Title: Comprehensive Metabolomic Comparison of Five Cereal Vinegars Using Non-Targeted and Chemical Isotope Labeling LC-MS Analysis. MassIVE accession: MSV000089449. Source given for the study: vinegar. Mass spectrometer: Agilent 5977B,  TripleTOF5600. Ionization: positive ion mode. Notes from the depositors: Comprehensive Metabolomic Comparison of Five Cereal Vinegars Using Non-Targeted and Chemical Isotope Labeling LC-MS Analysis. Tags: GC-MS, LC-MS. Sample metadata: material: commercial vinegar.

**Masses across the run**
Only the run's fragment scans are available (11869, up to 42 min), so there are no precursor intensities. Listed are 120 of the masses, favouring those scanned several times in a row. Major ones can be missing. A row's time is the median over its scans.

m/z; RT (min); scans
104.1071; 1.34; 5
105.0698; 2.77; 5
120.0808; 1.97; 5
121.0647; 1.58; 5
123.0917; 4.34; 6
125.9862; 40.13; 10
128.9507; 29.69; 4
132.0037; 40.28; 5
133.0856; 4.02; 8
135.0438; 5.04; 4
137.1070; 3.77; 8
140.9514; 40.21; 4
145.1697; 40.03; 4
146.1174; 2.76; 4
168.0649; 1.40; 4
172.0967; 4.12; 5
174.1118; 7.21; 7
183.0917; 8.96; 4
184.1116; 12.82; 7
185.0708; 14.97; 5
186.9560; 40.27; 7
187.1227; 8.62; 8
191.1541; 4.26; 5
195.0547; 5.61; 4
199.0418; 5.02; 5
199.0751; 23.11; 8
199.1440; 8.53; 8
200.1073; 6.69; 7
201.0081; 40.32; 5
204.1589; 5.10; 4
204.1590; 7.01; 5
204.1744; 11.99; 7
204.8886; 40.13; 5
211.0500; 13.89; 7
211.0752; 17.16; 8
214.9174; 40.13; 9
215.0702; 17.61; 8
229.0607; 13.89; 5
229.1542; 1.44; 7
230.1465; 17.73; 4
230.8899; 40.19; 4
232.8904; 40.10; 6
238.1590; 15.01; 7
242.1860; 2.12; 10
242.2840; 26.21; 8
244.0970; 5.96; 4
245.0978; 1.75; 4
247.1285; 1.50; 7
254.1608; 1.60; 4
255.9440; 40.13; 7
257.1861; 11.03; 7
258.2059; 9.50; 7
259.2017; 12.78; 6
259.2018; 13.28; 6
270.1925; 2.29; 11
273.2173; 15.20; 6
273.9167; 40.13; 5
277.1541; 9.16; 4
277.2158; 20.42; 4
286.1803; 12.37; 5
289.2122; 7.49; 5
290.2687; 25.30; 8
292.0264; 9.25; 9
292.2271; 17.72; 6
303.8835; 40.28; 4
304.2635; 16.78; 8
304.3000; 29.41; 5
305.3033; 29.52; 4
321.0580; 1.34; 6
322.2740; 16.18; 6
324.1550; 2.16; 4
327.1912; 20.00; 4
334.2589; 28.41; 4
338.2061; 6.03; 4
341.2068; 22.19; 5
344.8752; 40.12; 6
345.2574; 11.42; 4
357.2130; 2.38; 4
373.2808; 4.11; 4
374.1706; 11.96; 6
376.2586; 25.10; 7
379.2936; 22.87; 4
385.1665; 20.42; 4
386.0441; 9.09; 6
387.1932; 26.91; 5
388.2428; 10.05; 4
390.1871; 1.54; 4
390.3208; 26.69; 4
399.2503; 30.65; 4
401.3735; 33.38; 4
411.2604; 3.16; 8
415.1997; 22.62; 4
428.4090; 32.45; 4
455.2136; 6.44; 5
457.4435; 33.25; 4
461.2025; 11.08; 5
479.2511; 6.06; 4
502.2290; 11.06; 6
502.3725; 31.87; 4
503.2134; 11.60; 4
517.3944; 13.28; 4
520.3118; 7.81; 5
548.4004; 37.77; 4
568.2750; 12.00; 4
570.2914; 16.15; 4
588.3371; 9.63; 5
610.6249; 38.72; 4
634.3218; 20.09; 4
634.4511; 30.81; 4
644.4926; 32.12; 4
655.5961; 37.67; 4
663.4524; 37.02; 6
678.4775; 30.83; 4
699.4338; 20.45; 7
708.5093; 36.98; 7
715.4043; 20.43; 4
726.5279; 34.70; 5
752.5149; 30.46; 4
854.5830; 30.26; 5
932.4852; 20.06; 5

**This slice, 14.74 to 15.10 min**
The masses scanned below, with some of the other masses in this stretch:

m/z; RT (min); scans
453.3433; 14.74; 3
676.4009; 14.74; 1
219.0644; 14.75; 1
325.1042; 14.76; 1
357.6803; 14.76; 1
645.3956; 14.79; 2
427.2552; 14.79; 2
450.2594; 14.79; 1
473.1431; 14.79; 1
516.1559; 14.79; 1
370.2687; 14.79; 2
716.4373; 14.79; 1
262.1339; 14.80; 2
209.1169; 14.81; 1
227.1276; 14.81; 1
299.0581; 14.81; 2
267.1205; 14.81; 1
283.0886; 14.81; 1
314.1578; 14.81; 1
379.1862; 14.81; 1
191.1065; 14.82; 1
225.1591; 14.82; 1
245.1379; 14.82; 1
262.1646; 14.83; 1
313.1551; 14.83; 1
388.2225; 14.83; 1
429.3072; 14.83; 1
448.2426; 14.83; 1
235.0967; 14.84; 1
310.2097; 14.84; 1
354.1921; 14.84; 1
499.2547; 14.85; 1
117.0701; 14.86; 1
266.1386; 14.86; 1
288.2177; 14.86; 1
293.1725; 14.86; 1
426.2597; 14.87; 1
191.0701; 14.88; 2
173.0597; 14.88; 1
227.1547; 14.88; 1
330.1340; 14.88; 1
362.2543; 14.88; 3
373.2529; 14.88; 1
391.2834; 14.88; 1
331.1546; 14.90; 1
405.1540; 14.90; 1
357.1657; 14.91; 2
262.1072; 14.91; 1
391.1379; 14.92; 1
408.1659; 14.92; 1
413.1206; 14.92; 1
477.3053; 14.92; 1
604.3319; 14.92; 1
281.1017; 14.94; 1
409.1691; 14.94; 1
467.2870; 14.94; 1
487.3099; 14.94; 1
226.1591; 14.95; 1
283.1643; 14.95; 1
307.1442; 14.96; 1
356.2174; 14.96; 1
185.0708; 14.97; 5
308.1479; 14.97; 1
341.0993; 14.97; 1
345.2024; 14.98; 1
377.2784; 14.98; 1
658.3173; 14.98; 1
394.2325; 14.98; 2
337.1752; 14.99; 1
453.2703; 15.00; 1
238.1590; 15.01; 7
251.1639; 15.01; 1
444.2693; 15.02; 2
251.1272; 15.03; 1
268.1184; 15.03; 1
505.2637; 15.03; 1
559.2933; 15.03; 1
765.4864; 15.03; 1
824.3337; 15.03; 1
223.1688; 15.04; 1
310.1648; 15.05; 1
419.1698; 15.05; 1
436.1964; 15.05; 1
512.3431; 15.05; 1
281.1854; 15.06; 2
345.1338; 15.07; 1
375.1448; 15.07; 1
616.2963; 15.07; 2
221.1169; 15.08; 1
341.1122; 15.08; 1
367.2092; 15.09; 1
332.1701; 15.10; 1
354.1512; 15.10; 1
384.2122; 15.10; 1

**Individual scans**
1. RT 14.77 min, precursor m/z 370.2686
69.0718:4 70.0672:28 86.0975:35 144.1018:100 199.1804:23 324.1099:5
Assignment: Tentative formulas, best first: C19H36N3O4+ 0.12. Small ions: 86.0975 C5H12N+.

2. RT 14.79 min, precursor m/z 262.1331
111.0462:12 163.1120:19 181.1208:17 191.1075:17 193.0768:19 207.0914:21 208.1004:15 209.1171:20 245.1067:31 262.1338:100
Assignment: Likely calcium adduct ion: CaC13H22N2O+.

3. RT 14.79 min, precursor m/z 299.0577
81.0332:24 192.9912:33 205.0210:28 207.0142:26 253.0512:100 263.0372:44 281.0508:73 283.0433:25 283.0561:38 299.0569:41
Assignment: Ion formula probably C16H12ClN2O2+.

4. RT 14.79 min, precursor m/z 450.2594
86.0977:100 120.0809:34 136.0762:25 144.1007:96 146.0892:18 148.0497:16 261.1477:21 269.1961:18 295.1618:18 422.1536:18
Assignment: Small ions: 120.0809 C8H10N+, 86.0977 C5H12N+.

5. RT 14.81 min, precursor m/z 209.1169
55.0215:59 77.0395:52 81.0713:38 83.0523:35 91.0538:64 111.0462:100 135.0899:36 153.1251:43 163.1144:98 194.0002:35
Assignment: The ion is C12H17O3+. Some main peaks are unassigned, so the spectrum may be mixed.

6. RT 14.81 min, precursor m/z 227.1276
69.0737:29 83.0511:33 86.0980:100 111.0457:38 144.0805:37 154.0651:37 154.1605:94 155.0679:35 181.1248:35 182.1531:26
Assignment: Small ions: 144.0805 C10H10N+.

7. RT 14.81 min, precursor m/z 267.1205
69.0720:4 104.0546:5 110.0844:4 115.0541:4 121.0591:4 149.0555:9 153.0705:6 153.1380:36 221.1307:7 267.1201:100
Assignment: Ion formula probably C12H20NaO5+. Another ion of the same compound would help confirm this.

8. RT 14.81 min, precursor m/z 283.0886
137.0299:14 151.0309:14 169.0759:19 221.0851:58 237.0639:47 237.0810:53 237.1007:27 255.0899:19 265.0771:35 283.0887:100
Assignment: Mass differences fit C6H10O4 to 137.0299.

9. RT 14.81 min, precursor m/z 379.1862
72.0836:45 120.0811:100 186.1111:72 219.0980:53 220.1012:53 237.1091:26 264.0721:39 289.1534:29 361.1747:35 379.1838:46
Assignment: Mass differences fit H2O to 361.1747. Small ions: 120.0811 C8H10N+.

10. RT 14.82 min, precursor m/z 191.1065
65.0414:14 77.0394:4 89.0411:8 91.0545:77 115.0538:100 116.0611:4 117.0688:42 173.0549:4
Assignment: Ion C12H15O2+, likely [M+H]+ of C12H14O2; structure open.
Structure candidates for C12H14O2 [M+H]+, most likely first:
  0.26 [(E)-3-phenylprop-2-enyl] propanoate, CCC(=O)OCC=Cc1ccccc1
  0.74 other
Peaks:
  77.0394 C6H5+
  91.0545 C7H7+
  115.0538 C9H7+
  117.0688 C9H9+

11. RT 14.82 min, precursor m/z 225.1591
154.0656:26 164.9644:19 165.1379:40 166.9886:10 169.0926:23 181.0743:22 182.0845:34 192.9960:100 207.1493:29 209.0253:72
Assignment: Mass differences fit H2O to 207.1493, C2H4O2 to 165.1379.

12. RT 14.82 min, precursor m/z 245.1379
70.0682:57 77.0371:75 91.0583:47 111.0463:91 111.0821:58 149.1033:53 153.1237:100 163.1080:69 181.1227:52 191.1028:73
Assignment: Ion formula probably C12H21O5+. Some main peaks are unassigned, so the spectrum may be mixed.

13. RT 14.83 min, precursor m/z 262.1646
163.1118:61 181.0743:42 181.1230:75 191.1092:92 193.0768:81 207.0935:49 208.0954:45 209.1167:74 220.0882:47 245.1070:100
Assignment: The ion is C12H24NO5+.

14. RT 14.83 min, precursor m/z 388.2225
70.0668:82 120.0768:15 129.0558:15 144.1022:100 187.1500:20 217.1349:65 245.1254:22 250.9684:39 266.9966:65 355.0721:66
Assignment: Ion C21H30N3O4+, likely [M+H]+ of C21H29N3O4; structure open. Some main peaks are unassigned, so the spectrum may be mixed.

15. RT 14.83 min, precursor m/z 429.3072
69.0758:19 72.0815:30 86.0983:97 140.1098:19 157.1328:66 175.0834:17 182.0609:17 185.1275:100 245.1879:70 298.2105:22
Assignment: Ion C21H41N4O5+, likely [M+H]+ of C21H40N4O5; structure open.
Structure candidates for C21H40N4O5 [M+H]+, most likely first:
  0.09 CC(C)CC(NC(=O)C(CC(C)C)NC(=O)C(CC(C)C)NC(=O)C(C)N)C(=O)O (in silico)
  0.03 CCC(C)C(NC(=O)C(CC(C)C)NC(=O)C(CC(C)C)NC(=O)C(C)N)C(=O)O (in silico)
  0.88 other
Peaks:
  72.0815 C4H10N+
  157.1328 C8H17N2O+
  175.0834 C5H11N4O3+
  182.0609 C12H8NO+
  185.1275 C9H17N2O2+
  245.1879 C12H25N2O3+
  298.2105 C15H28N3O3+

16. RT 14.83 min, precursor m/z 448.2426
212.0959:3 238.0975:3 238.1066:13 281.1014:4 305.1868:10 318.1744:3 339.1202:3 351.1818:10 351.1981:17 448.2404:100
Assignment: Tentative formulas, best first: C19H40NNaO7P+ 0.25.

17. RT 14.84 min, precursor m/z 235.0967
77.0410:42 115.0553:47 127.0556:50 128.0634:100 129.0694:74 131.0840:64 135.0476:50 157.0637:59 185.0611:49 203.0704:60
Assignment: Ion C13H15O4+, likely [M+H]+ of C13H14O4; structure open.
Peaks:
  115.0553 C9H7+
  129.0694 C10H9+
  157.0637 C11H9O+
  185.0611 C12H9O2+
  203.0704 C12H11O3+

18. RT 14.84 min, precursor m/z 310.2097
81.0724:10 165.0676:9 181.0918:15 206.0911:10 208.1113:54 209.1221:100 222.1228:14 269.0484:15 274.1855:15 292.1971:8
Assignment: Ion formula probably C18H29O4+. What was isolated is the M+1 isotope of that ion.

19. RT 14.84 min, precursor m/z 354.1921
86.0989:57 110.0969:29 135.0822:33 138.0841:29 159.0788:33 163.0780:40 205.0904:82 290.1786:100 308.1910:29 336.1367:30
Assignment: Mass differences fit CH2O2 + H2O to 290.1786. Small ions: 110.0969 C7H12N+.

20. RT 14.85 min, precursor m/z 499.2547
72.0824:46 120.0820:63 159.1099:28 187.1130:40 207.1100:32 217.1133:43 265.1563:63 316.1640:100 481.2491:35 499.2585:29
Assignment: Ion formula probably C26H35N4O6+.
Peaks:
  120.0820 C8H10N+
  187.1130 C13H15O+
  207.1100 C6H15N4O4+
  265.1563 C14H21N2O3+
  316.1640 C17H22N3O3+
  499.2585 precursor

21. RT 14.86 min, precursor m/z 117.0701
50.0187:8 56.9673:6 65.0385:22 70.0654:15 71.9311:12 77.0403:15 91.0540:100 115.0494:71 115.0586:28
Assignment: Small ions: 91.0540 C7H7+, 65.0385 C5H5+.

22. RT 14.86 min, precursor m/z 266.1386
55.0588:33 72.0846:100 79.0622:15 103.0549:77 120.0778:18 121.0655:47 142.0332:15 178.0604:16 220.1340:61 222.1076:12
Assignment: Ion formula probably C14H20NO4+. This spectrum alone may not be enough to confirm it.

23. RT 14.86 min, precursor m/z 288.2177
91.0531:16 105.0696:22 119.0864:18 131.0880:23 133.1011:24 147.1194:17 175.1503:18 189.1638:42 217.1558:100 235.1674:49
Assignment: Unknown.

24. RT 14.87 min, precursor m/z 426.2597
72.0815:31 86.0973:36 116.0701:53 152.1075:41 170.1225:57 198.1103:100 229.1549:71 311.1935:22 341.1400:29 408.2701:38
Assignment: Small ions: 116.0701 C5H10NO2+, 86.0973 C5H12N+, 72.0815 C4H10N+.

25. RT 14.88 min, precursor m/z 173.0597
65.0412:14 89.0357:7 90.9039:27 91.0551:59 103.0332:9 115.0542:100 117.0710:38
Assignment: The ion is C11H9O2+.
Peaks:
  91.0551 C7H7+
  115.0542 C9H7+
  117.0710 C9H9+

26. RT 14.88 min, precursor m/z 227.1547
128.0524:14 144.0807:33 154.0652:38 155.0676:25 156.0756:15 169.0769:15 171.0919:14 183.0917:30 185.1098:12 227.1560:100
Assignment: Ion C15H19N2+, likely [M+H]+ of C15H18N2; structure open.
Structure candidates for C15H18N2 [M+H]+, most likely first:
  0.12 1-(2-methylpropyl)-4,9-dihydro-3H-pyrido[3,4-b]indole, CC(C)CC1=NCCc2c1[nH]c1ccccc21
  0.88 other
Peaks:
  144.0807 C10H10N+
  154.0652 C11H8N+
  169.0769 C11H9N2+
  171.0919 C11H11N2+
  183.0917 C12H11N2+
  227.1560 precursor

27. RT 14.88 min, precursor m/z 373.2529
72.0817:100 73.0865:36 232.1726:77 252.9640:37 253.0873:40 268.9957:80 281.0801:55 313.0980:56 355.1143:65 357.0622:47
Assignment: Ion formula probably C18H34N3O5+. What was isolated is the M+1 isotope of that ion.

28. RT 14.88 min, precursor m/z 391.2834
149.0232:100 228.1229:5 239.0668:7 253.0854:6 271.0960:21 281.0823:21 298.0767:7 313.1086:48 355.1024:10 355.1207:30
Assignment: Ion C24H39O4+, likely [M+H]+ of C24H38O4; structure open. Some main peaks are unassigned, so the spectrum may be mixed.

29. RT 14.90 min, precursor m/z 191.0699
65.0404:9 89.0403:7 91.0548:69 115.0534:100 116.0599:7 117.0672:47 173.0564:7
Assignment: The ion is C11H11O3+. Another ion of the same compound would help confirm this.
Peaks:
  91.0548 C7H7+
  115.0534 C9H7+

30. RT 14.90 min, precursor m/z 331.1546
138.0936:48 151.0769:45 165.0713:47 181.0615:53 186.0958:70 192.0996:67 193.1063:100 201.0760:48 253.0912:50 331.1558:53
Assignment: Unknown.

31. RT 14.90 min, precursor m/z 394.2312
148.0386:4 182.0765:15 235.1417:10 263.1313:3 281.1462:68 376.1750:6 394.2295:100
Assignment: Ion C18H33N3NaO5+, likely [M+Na]+ of C18H33N3O5; structure open.
Peaks:
  148.0386 C8H6NO2+
  182.0765 C4H12N3O5+
  235.1417 C11H20N2NaO2+
  281.1462 C12H22N2NaO4+
  394.2295 precursor

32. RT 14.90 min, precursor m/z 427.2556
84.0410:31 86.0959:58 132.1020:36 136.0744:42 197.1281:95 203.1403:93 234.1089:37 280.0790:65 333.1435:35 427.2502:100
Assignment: Small ions: 86.0959 C5H12N+.

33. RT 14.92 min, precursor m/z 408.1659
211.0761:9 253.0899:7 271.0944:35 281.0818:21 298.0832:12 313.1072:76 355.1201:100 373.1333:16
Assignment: Ion C20H26NO8+, likely [M+NH4]+ of C20H22O8; structure open.
Structure candidates for C20H22O8 [M+NH4]+, most likely first:
  0.10 COc1cc(CCC(=O)O)cc(-c2cc(CCC(=O)O)cc(OC)c2O)c1O
  0.90 other
Peaks:
  211.0761 C14H11O2+
  253.0899 C9H17O8+
  281.0818 C17H13O4+
  313.1072 C18H17O5+
  355.1201 C20H19O6+

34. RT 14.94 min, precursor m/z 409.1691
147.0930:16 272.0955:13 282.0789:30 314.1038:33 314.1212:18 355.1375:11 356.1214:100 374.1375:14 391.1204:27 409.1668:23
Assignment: Ion formula probably C20H26NO8+. What was isolated is the M+1 isotope of that ion.

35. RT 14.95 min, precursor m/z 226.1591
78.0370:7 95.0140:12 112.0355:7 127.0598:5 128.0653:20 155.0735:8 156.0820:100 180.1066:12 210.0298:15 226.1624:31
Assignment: Tentative formulas, best first: C16H20N+ 0.56. Top candidate: [M+H]+ of C16H19N. Small ions: 156.0820 C11H10N+.

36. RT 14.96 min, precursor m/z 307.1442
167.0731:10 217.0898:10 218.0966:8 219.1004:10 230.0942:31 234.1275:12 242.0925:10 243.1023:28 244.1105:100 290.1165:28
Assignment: Ion C19H19N2O2+, likely [M+H]+ of C19H18N2O2; structure open.
Structure candidates for C19H18N2O2 [M+H]+, most likely first:
  0.20 O=C(O)C1Cc2c([nH]c3ccccc23)C(Cc2ccccc2)N1
  0.03 CC1(c2ccccc2)NC(C(=O)O)Cc2c1[nH]c1ccccc21
  0.77 other
Peaks:
  218.0966 C16H12N+
  234.1275 C17H16N+
  244.1105 C18H14N+
  290.1165 C19H16NO2+

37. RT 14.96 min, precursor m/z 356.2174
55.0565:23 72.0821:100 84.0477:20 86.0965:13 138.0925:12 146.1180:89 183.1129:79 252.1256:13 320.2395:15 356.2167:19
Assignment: The ion is C17H30N3O5+.
Peaks:
  72.0821 C4H10N+
  86.0965 C5H12N+
  138.0925 C8H12NO+
  146.1180 C7H16NO2+
  183.1129 C9H15N2O2+
  356.2167 precursor

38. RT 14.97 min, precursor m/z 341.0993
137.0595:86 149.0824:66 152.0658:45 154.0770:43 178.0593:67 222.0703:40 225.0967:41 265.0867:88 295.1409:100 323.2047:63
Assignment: Unknown.

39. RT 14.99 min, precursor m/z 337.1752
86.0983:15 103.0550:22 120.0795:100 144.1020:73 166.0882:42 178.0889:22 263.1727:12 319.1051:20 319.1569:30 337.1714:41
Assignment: Small ions: 103.0550 C8H7+.

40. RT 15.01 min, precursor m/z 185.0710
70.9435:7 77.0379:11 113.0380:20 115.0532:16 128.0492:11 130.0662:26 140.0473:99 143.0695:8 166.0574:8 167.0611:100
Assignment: Mass differences fit H2O to 167.0611. Small ions: 130.0662 C9H8N+, 128.0492 C9H6N+.

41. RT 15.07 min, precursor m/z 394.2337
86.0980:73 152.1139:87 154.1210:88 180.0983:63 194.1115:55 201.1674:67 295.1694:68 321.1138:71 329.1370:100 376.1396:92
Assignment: Ion formula probably C18H33N3NaO5+. A better scan would help confirm this.

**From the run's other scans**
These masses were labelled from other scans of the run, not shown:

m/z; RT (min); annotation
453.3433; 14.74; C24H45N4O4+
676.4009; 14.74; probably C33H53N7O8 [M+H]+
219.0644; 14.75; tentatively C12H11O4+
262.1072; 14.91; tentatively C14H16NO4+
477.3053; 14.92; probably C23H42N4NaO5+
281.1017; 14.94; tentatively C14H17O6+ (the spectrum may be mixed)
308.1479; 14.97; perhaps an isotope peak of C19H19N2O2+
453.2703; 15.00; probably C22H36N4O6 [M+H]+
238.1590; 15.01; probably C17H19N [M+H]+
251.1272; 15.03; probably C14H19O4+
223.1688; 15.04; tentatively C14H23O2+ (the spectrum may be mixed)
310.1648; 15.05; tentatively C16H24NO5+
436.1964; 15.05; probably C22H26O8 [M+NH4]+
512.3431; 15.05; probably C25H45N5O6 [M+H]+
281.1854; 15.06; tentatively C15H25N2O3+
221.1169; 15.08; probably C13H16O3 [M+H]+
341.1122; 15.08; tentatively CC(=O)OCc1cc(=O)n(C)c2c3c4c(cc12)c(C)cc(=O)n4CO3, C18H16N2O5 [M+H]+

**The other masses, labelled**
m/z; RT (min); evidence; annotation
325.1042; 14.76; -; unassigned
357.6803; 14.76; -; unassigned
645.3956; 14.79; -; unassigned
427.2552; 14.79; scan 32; unassigned
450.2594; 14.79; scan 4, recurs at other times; unassigned (perhaps background, or a peak's tail)
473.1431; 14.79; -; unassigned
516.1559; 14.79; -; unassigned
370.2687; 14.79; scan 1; unassigned
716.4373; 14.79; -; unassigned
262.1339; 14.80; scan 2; probably a calcium adduct ion
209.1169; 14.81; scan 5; probably C12H17O3+ (the spectrum may be mixed)
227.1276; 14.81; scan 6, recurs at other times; unassigned (perhaps background, or a peak's tail)
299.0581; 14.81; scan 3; tentatively C16H12ClN2O2+
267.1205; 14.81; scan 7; tentatively C12H20NaO5+
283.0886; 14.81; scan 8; unassigned
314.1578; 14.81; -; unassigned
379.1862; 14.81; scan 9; unassigned
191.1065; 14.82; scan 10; probably C12H14O2 [M+H]+
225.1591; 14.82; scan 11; unassigned
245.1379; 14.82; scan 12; tentatively C12H21O5+ (the spectrum may be mixed)
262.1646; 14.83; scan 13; probably C12H24NO5+
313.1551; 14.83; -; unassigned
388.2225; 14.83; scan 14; probably C21H29N3O4 [M+H]+ (the spectrum may be mixed)
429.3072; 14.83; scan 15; probably C21H40N4O5 [M+H]+
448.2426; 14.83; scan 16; unassigned
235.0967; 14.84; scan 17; probably C13H14O4 [M+H]+
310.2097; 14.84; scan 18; perhaps an isotope peak of C18H29O4+
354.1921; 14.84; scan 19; unassigned
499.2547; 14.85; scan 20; tentatively C26H35N4O6+
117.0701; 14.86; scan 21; unassigned
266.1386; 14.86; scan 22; tentatively C14H20NO4+
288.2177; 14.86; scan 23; unassigned
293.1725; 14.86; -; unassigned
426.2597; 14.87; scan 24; unassigned
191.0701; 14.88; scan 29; probably C11H11O3+
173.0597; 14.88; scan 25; C11H9O2+
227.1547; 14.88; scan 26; probably C15H18N2 [M+H]+
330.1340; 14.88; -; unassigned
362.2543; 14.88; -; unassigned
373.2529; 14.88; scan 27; perhaps an isotope peak of C18H34N3O5+
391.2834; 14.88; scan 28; probably C24H38O4 [M+H]+ (the spectrum may be mixed)
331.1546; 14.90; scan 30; unassigned
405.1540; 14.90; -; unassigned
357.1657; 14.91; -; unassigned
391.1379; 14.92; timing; probably [M+H]+ of the molecule that gives 408.1659 (C20H22O8)
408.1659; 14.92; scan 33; probably C20H22O8 [M+NH4]+
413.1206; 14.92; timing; probably [M+Na]+ of the molecule that gives 408.1659 (C20H22O8)
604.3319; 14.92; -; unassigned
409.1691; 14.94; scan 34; perhaps an isotope peak of C20H26NO8+
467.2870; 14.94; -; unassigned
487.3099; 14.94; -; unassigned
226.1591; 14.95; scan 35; unassigned
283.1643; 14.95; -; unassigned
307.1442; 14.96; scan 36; probably C19H18N2O2 [M+H]+
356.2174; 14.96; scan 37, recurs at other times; C17H30N3O5+ (perhaps background, or a peak's tail)
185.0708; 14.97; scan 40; unassigned
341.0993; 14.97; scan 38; unassigned
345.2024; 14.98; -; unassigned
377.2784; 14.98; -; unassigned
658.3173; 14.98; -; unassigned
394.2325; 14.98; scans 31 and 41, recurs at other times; probably C18H33N3O5 [M+Na]+ (perhaps background, or a peak's tail)
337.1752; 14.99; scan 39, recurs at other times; unassigned (perhaps background, or a peak's tail)
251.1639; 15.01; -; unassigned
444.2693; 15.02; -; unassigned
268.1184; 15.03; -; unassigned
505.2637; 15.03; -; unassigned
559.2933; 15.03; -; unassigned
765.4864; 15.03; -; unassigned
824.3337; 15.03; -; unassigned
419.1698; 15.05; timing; probably [M+H]+ of the molecule that gives 436.1964 (C22H26O8)
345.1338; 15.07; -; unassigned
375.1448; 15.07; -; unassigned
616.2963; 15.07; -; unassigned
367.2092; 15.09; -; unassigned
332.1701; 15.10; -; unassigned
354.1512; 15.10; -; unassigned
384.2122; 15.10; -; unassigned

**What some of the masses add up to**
- At 14.92 min, 3 masses probably come from one molecule, C20H22O8: 408.1659 [M+NH4]+, 391.1379 [M+H]+ and 413.1206 [M+Na]+.
- At 15.05 min, 2 masses probably come from one molecule, C22H26O8: 436.1964 [M+NH4]+ and 419.1698 [M+H]+.